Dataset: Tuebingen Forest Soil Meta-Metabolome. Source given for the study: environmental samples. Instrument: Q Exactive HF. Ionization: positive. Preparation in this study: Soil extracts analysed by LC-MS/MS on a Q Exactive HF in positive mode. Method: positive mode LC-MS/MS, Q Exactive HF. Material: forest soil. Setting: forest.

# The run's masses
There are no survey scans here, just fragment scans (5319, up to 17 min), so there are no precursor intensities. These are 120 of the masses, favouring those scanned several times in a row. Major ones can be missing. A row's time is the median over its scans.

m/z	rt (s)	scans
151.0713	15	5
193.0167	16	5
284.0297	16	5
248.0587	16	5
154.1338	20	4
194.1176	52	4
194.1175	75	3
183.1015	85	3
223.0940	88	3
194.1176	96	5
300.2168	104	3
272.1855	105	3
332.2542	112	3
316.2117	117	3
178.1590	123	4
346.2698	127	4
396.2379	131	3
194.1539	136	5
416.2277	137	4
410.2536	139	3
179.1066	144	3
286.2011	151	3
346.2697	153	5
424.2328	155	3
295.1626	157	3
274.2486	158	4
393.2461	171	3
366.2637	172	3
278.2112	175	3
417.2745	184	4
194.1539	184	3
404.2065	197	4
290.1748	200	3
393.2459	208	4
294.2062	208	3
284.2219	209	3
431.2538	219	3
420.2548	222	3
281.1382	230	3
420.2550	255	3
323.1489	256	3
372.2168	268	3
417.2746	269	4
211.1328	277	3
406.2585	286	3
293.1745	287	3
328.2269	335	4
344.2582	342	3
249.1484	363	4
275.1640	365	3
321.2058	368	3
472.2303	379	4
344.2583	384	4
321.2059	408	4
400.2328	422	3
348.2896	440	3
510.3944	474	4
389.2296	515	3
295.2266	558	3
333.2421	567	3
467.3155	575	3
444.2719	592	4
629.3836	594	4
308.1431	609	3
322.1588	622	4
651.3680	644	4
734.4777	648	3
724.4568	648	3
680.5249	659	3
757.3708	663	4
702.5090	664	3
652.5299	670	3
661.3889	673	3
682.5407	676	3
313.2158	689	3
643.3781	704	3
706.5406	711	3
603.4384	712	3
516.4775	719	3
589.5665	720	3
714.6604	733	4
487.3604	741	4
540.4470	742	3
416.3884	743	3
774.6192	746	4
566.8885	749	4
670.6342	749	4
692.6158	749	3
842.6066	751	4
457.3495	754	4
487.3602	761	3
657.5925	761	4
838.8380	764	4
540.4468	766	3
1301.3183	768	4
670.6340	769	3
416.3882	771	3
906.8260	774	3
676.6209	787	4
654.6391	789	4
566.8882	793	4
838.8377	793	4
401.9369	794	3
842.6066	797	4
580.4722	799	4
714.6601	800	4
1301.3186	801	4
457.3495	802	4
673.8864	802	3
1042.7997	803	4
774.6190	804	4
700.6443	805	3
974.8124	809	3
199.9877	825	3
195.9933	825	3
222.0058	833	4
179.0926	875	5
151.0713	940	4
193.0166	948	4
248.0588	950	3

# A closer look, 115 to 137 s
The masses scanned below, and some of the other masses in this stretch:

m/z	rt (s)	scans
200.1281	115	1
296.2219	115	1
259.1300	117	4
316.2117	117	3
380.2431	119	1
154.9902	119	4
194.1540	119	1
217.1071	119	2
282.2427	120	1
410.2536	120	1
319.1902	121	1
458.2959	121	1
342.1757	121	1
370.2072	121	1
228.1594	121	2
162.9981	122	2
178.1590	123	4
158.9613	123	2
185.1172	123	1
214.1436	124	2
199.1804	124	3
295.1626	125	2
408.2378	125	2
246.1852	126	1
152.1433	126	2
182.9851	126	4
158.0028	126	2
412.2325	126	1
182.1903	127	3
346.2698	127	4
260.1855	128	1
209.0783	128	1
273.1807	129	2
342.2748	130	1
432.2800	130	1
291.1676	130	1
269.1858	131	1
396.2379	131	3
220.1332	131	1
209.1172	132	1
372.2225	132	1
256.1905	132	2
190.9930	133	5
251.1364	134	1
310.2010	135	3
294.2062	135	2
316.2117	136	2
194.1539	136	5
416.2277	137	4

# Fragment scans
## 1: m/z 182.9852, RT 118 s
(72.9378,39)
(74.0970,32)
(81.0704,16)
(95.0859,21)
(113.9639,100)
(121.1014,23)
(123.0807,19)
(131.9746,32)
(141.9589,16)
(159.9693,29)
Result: Probably not a sample metabolite as such: iron adduct ion, FeC5H7N2O2+. A better scan would help confirm this.

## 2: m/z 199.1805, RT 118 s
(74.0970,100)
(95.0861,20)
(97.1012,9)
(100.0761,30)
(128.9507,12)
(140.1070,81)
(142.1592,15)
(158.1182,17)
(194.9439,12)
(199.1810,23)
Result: Likely formula C11H22N2O ([M+H]+, ion C11H23N2O+). A better scan would help confirm this.
Assigned peaks:
74.0970: C4H12N+
95.0861: C7H11+
97.1012: C7H13+
100.0761: C5H10NO+ (loss of C6H13N)
140.1070: C8H14NO+ (loss of C3H9N)
142.1592: C9H20N+ (loss of C2H3NO)
199.1810: C11H23N2O+ (precursor)
Candidates for C11H22N2O [M+H]+, with the chance of each:
3-cyclohexyl-1,1-diethylurea, CCN(CC)C(=O)NC1CCCCC1: 41%
not listed: 59%

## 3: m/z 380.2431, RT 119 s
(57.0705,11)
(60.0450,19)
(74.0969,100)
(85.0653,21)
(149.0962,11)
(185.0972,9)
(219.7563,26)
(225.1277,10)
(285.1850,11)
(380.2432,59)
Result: Ion formula probably C21H34NO5+.
Assigned peaks:
57.0705: C4H9+
60.0450: C2H6NO+
74.0969: C4H12N+
85.0653: C5H9O+
185.0972: C13H13O+
285.1850: C19H25O2+
380.2432: C21H34NO5+ (precursor)
Candidates for C21H30O5 [M+NH4]+, with the chance of each:
C=C1C(=O)C23CC1CCC2C1(C)C(O)CCC(C)(C(=O)OC)C1CC3O: 12%
not listed: 88%

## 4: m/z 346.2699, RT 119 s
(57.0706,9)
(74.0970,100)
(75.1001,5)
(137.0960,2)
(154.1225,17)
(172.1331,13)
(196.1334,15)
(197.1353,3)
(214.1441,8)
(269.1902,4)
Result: Fragments with one fitting formula: 172.1331 C9H18NO2+, 154.1225 C9H16NO+, 74.0970 C4H12N+. Ranked ion formulas (unconfirmed): C17H36N3O4+ 0.43.

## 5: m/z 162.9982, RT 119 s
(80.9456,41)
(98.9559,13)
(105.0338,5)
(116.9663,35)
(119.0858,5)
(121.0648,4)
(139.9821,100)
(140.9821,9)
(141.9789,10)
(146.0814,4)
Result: Reads as inorganic or metal-containing ion.

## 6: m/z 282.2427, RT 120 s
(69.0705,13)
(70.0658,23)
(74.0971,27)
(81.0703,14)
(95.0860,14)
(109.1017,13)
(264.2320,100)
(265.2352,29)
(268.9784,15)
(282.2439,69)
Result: Ion formula C17H32NO2+; adduct and structure open.
Assigned peaks:
69.0705: C5H9+
70.0658: C4H8N+
74.0971: C4H12N+
81.0703: C6H9+
95.0860: C7H11+
109.1017: C8H13+
264.2320: C17H30NO+ (loss of H2O)
282.2439: C17H32NO2+ (precursor)

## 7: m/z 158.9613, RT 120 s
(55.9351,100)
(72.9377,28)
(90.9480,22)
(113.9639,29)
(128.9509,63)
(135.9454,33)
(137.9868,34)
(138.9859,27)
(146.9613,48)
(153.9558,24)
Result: Reads as salt cluster ion.

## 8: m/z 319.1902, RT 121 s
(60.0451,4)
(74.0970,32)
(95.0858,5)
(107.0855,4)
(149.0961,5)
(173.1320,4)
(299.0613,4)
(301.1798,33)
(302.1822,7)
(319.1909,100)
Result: Likely formula C19H26O4 ([M+H]+, ion C19H27O4+).
Assigned peaks:
95.0858: C7H11+
107.0855: C8H11+
301.1798: C19H25O3+ (loss of H2O)
319.1909: C19H27O4+ (precursor)
Candidates for C19H26O4 [M+H]+, with the chance of each:
CC12CCC3(O)C(CCC4=C(O)C(=O)CCC43C)C1CCC2=O: 25%
CC12CCC3C(CC(=O)C4(O)CC5OC5CC34C)C1CCC2=O: 4%
not listed: 71%

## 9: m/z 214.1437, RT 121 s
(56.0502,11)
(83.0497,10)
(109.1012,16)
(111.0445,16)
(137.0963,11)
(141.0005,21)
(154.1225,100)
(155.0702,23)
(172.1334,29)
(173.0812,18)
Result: Ion formula C11H20NO3+; adduct and structure open.
Assigned peaks:
56.0502: C3H6N+
83.0497: C5H7O+
109.1012: C8H13+
111.0445: C6H7O2+
137.0963: C9H13O+ (loss of C2H7NO2)
154.1225: C9H16NO+ (loss of C2H4O2)
155.0702: C8H11O3+ (loss of C3H9N)
172.1334: C9H18NO2+ (loss of C2H2O)

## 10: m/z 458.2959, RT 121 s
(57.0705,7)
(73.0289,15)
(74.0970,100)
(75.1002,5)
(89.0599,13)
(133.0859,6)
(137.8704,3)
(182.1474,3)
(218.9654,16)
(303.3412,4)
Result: Fragments with one fitting formula: 89.0599 C4H9O2+, 73.0289 C3H5O2+.

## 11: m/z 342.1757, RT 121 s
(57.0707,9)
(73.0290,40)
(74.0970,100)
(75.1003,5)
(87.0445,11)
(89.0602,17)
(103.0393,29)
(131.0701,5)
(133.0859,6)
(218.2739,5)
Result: Ion formula probably C13H28NO9+.
Assigned peaks:
57.0707: C4H9+
73.0290: C3H5O2+
74.0970: C4H12N+
87.0445: C4H7O2+
89.0602: C4H9O2+
103.0393: C4H7O3+
131.0701: C6H11O3+

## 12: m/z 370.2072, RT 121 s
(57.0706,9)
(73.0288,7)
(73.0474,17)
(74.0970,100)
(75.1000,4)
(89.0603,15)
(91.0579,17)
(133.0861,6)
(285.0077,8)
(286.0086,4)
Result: Fragments with one fitting formula: 89.0603 C4H9O2+, 74.0970 C4H12N+, 73.0288 C3H5O2+. Ranked ion formulas (unconfirmed): C15H32NO9+ 0.39.

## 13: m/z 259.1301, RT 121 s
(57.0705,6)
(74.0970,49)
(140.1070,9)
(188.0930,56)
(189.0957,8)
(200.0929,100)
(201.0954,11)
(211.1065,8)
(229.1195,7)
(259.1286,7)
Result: Fragments with one fitting formula: 140.1070 C8H14NO+.

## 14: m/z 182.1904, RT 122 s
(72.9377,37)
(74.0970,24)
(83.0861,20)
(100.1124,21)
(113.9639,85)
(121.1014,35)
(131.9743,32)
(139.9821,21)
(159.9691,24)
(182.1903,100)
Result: Ion formula C12H24N+; adduct and structure open. Some main peaks are unassigned, so the spectrum may be mixed.

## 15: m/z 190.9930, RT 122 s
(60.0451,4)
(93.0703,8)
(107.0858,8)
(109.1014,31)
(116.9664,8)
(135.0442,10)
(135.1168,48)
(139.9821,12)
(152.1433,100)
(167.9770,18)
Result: Reads as inorganic or metal-containing ion. A better scan would help confirm this.

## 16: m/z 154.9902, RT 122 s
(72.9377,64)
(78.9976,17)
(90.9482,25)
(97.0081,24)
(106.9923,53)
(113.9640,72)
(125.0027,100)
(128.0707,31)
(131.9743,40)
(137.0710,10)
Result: Probably not a sample metabolite as such: iron adduct ion, FeC4H7N2O+.

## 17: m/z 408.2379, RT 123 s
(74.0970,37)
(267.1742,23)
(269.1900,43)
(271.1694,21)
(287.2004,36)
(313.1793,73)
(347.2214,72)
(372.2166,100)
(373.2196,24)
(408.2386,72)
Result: Ion formula C22H34NO6+; adduct and structure open.
Assigned peaks:
74.0970: C4H12N+
267.1742: C19H23O+
269.1900: C19H25O+
271.1694: C18H23O2+
287.2004: C19H27O2+
347.2214: C21H31O4+ (loss of CH3NO2)
372.2166: C22H30NO4+ (loss of 2 H2O)
408.2386: C22H34NO6+ (precursor)

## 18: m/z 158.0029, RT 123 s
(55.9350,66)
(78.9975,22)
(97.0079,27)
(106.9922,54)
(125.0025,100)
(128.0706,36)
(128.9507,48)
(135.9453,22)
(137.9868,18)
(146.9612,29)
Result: No annotation.

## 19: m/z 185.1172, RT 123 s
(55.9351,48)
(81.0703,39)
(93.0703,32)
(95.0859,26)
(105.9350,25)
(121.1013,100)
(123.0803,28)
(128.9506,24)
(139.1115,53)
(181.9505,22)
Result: Likely formula C10H16O3 ([M+H]+, ion C10H17O3+).
Assigned peaks:
81.0703: C6H9+
93.0703: C7H9+ (loss of C3H8O3)
95.0859: C7H11+ (loss of C3H6O3)
123.0803: C8H11O+ (loss of C2H6O2)
139.1115: C9H15O+ (loss of CH2O2)

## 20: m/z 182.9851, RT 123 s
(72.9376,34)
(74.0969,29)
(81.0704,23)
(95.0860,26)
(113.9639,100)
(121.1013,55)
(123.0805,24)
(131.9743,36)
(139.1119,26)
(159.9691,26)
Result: Probably not a sample metabolite as such: iron adduct ion, FeC5H7N2O2+. A better scan would help confirm this.

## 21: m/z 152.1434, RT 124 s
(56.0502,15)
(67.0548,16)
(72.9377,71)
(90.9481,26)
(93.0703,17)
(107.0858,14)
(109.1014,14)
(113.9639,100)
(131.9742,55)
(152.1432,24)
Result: Ion formula probably C10H18N+. Some main peaks are unassigned, so the spectrum may be mixed.

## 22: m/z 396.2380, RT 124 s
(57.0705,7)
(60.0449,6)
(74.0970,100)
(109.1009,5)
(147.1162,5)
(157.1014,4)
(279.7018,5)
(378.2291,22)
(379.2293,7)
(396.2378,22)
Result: Ion formula probably C21H34NO6+.
Assigned peaks:
57.0705: C4H9+
60.0449: C2H6NO+
74.0970: C4H12N+
109.1009: C8H13+
378.2291: C21H32NO5+ (loss of H2O)
396.2378: C21H34NO6+ (precursor)

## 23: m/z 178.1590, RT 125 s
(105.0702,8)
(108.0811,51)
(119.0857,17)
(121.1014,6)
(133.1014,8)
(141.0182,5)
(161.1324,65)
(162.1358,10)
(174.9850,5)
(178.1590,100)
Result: Ion formula C12H20N+; adduct and structure open.
Assigned peaks:
105.0702: C8H9+ (loss of C4H11N)
108.0811: C7H10N+ (loss of C5H10)
119.0857: C9H11+ (loss of C3H9N)
161.1324: C12H17+ (loss of NH3)
178.1590: C12H20N+ (precursor)
Candidates for C12H19N [M+H]+, with the chance of each:
CC1(C)C2CC=C(C3(N)CC3)C1C2: 23%
not listed: 77%

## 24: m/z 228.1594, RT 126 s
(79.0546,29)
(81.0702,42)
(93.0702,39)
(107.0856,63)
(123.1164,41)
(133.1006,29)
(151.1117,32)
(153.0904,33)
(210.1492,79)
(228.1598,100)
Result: Ion formula C12H22NO3+; adduct and structure open.
Assigned peaks:
79.0546: C6H7+
81.0702: C6H9+
93.0702: C7H9+
107.0856: C8H11+
151.1117: C10H15O+ (loss of C2H7NO2)
153.0904: C9H13O2+ (loss of C3H9NO)
210.1492: C12H20NO2+ (loss of H2O)
228.1598: C12H22NO3+ (precursor)

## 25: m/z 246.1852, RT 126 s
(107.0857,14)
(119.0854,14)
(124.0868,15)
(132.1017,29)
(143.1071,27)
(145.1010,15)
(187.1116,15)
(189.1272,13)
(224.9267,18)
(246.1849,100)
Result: Ion formula probably C16H24NO+.
Assigned peaks:
107.0857: C8H11+
119.0854: C9H11+
187.1116: C13H15O+ (loss of C3H9N)
189.1272: C13H17O+ (loss of C3H7N)
246.1849: C16H24NO+ (precursor)

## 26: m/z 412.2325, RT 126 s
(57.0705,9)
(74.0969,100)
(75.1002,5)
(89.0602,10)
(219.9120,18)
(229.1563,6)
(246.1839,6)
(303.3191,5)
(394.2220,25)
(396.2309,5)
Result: Ion formula probably C21H34NO7+.
Assigned peaks:
57.0705: C4H9+
74.0969: C4H12N+
89.0602: C4H9O2+
394.2220: C21H32NO6+ (loss of H2O)

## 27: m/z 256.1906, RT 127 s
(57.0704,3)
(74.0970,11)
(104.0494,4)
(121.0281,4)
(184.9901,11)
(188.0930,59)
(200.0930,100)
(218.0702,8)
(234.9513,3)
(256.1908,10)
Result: Ion formula C14H26NO3+; adduct and structure open. A better scan would help confirm this. Some main peaks are unassigned, so the spectrum may be mixed.

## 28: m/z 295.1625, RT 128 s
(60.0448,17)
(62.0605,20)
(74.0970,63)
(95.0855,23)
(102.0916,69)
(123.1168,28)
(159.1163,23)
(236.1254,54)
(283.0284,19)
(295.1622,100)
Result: Ion formula probably C13H24N2NaO4+. This ion alone may not settle the call.
Assigned peaks:
60.0448: C2H6NO+
62.0605: C2H8NO+
74.0970: C4H12N+
95.0855: C7H11+
102.0916: C5H12NO+
236.1254: C11H19NNaO3+ (loss of C2H5NO)
295.1622: C13H24N2NaO4+ (precursor)

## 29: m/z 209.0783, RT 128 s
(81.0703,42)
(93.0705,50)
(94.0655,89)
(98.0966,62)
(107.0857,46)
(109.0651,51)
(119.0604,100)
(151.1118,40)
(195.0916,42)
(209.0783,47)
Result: Fragments with one fitting formula: 119.0604 C7H7N2+, 109.0651 C7H9O+, 107.0857 C8H11+, 93.0705 C7H9+, 81.0703 C6H9+.

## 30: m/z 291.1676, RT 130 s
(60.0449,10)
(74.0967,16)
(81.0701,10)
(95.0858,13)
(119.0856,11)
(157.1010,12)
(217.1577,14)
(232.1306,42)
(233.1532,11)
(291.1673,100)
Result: Fragments with one fitting formula: 119.0856 C9H11+, 95.0858 C7H11+, 81.0701 C6H9+, 74.0967 C4H12N+, 60.0449 C2H6NO+.

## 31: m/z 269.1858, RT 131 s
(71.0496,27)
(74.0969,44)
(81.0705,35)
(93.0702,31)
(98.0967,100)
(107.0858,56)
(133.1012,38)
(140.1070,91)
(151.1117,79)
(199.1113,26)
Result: Ion formula probably C14H25N2O3+. This ion alone may not settle the call.
Assigned peaks:
71.0496: C4H7O+
74.0969: C4H12N+
81.0705: C6H9+
93.0702: C7H9+
98.0967: C6H12N+
107.0858: C8H11+
140.1070: C8H14NO+
151.1117: C10H15O+

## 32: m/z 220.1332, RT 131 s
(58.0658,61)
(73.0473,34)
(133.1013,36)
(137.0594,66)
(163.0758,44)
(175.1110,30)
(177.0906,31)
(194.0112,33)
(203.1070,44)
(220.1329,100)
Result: Ion formula C13H18NO2+; adduct and structure open.
Assigned peaks:
58.0658: C3H8N+
137.0594: C8H9O2+ (loss of C5H9N)
163.0758: C10H11O2+ (loss of C3H7N)
177.0906: C11H13O2+ (loss of C2H5N)
203.1070: C13H15O2+ (loss of NH3)
220.1329: C13H18NO2+ (precursor)

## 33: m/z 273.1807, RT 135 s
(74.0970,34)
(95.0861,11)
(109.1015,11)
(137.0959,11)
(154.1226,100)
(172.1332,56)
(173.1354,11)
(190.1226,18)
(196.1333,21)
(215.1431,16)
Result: Ion formula C13H25N2O4+; adduct and structure open.
Assigned peaks:
74.0970: C4H12N+
95.0861: C7H11+
109.1015: C8H13+
137.0959: C9H13O+
154.1226: C9H16NO+
172.1332: C9H18NO2+
190.1226: C12H16NO+
196.1333: C11H18NO2+ (loss of C2H7NO2)

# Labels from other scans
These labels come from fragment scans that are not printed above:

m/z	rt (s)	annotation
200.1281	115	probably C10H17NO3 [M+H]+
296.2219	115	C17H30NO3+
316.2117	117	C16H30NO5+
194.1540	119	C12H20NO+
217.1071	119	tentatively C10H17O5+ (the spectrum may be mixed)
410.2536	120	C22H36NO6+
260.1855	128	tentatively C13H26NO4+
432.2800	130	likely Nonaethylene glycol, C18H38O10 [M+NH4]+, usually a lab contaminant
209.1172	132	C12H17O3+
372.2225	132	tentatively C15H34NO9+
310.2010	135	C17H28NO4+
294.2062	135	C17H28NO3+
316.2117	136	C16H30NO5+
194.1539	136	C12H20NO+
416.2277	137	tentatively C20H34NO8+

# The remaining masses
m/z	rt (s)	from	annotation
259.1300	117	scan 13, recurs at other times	unknown (perhaps background, or a peak's tail)
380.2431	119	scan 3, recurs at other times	tentatively C21H34NO5+ (perhaps background, or a peak's tail)
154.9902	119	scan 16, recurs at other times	probably an iron adduct ion (perhaps background, or a peak's tail)
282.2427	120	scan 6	C17H32NO2+
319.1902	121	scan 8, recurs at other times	probably C19H26O4 [M+H]+ (perhaps background, or a peak's tail)
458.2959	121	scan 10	unknown
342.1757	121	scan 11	tentatively C13H28NO9+
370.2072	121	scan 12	unknown
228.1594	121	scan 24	C12H22NO3+
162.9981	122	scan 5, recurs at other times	probably an inorganic or metal-containing ion (perhaps background, or a peak's tail)
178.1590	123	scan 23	C12H20N+
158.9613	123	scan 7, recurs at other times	probably a salt cluster ion (perhaps background, or a peak's tail)
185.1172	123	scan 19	probably C10H16O3 [M+H]+
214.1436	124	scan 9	C11H20NO3+
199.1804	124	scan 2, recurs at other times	probably C11H22N2O [M+H]+ (perhaps background, or a peak's tail)
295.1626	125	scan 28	tentatively C13H24N2NaO4+
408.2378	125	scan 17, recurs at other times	C22H34NO6+ (perhaps background, or a peak's tail)
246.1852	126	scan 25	tentatively C16H24NO+
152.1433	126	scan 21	tentatively C10H18N+ (the spectrum may be mixed)
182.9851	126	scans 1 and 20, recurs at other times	probably an iron adduct ion (perhaps background, or a peak's tail)
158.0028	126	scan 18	unknown
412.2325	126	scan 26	tentatively C21H34NO7+
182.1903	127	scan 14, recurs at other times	probably C12H24N+ (the spectrum may be mixed) (perhaps background, or a peak's tail)
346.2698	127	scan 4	unknown
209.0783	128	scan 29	unknown
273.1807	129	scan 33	C13H25N2O4+
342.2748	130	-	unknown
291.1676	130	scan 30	unknown
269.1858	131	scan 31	tentatively C14H25N2O3+
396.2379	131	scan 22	tentatively C21H34NO6+
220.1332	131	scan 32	C13H18NO2+
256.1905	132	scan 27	probably C14H26NO3+ (the spectrum may be mixed)
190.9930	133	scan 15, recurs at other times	probably an inorganic or metal-containing ion (perhaps background, or a peak's tail)
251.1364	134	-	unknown